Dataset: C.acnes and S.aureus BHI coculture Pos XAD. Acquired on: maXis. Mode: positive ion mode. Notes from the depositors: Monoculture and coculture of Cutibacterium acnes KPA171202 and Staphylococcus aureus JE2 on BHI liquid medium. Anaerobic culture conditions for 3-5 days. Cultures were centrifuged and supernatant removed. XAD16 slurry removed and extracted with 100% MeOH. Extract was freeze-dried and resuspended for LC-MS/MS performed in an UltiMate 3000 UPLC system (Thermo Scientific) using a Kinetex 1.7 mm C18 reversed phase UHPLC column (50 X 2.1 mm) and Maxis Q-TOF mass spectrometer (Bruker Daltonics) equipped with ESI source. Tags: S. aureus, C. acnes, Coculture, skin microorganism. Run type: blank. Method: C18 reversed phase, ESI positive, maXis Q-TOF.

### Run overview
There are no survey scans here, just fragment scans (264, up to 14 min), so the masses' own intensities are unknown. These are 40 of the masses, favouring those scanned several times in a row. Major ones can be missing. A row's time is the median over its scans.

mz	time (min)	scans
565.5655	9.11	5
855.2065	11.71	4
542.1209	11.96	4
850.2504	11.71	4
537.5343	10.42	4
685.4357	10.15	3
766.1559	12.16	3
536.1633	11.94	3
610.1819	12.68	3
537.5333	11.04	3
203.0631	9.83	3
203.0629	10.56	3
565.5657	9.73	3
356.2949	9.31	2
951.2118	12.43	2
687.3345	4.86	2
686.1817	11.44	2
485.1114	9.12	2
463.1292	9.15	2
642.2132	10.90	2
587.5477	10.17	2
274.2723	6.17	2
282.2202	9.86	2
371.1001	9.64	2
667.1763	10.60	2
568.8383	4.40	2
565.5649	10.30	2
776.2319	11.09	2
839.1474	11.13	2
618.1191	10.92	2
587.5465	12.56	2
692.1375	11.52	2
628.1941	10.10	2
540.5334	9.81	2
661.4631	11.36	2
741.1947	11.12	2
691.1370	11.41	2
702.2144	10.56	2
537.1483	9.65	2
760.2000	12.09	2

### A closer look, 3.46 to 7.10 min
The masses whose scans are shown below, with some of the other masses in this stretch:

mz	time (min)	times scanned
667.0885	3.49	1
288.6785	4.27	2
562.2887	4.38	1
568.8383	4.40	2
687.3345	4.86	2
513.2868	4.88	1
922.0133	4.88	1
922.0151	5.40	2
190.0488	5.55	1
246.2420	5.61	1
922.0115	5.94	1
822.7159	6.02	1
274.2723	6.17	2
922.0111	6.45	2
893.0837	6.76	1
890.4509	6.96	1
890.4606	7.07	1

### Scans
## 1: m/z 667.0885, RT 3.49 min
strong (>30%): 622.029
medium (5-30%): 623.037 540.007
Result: Losses from the precursor: C2H7N to 622.029.

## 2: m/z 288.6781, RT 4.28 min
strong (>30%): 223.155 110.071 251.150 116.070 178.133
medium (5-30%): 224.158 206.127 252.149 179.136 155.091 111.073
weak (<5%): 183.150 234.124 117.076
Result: Not annotated.

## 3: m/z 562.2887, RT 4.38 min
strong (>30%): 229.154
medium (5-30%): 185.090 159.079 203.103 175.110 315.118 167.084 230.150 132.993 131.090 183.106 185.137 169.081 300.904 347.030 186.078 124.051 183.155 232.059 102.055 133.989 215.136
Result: Ion C24H44N5O8S+, likely [M+H]+ of C24H43N5O8S; structure open. This scan alone may not settle the call.
Fragment ions:
315.118 C13H19N2O7+
229.154 C11H21N2O3+
203.103 C8H15N2O4+
186.078 C9H8N5+
185.090 C6H11N5O2+•
169.081 C4H13N2O5+
102.055 C4H8NO2+

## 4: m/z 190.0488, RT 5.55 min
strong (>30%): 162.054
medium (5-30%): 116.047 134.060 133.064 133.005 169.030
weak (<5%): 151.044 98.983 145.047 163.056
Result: Likely Kynurenic acid, O=C(O)c1cc(=O)c2ccccc2[nH]1 (C10H7NO3, [M+H]+). This scan alone may not settle the call.
Fragment ions:
162.054 C9H8NO2+
134.060 C8H8NO+
Structure candidates for C10H7NO3 [M+H]+, most likely first:
Kynurenic acid, O=C(O)c1cc(=O)c2ccccc2[nH]1 (71%)
8-hydroxy-2-quinolinecarboxylic acid, O=C(O)c1ccc2cccc(O)c2n1 (4%)
something else (25%)

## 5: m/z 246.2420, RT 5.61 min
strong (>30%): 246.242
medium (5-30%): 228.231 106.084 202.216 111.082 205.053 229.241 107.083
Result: Composition C14H32NO2+; not identified further. This scan alone may not settle the call.

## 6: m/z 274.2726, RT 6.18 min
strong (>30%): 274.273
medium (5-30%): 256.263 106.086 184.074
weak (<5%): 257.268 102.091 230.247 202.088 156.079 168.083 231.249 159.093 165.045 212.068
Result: Losses from the precursor: H2O to 256.263. Low-mass fragments fit 106.086 C4H12NO2+.

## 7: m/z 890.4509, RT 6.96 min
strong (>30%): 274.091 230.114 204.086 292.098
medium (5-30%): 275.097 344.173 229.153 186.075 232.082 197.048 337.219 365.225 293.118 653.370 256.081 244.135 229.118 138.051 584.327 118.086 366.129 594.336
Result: Low-mass fragments fit 118.086 C5H12NO2+.

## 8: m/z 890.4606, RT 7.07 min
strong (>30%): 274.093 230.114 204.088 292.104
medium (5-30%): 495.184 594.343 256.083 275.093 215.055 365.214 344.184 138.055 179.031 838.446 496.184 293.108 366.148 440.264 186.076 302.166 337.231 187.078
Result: Low-mass fragments fit 138.055 C7H8NO2+.

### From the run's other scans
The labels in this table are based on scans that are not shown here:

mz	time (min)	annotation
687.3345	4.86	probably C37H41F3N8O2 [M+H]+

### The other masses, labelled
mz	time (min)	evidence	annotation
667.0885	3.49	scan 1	unknown
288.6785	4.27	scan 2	unknown
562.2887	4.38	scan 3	probably C24H43N5O8S [M+H]+
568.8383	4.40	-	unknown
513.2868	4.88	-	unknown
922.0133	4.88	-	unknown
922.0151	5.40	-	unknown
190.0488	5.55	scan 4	likely Kynurenic acid, C10H7NO3 [M+H]+
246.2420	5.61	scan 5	probably C14H32NO2+
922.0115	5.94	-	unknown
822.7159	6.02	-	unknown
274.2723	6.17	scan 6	unknown
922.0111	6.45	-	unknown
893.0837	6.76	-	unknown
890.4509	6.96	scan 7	unknown
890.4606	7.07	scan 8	unknown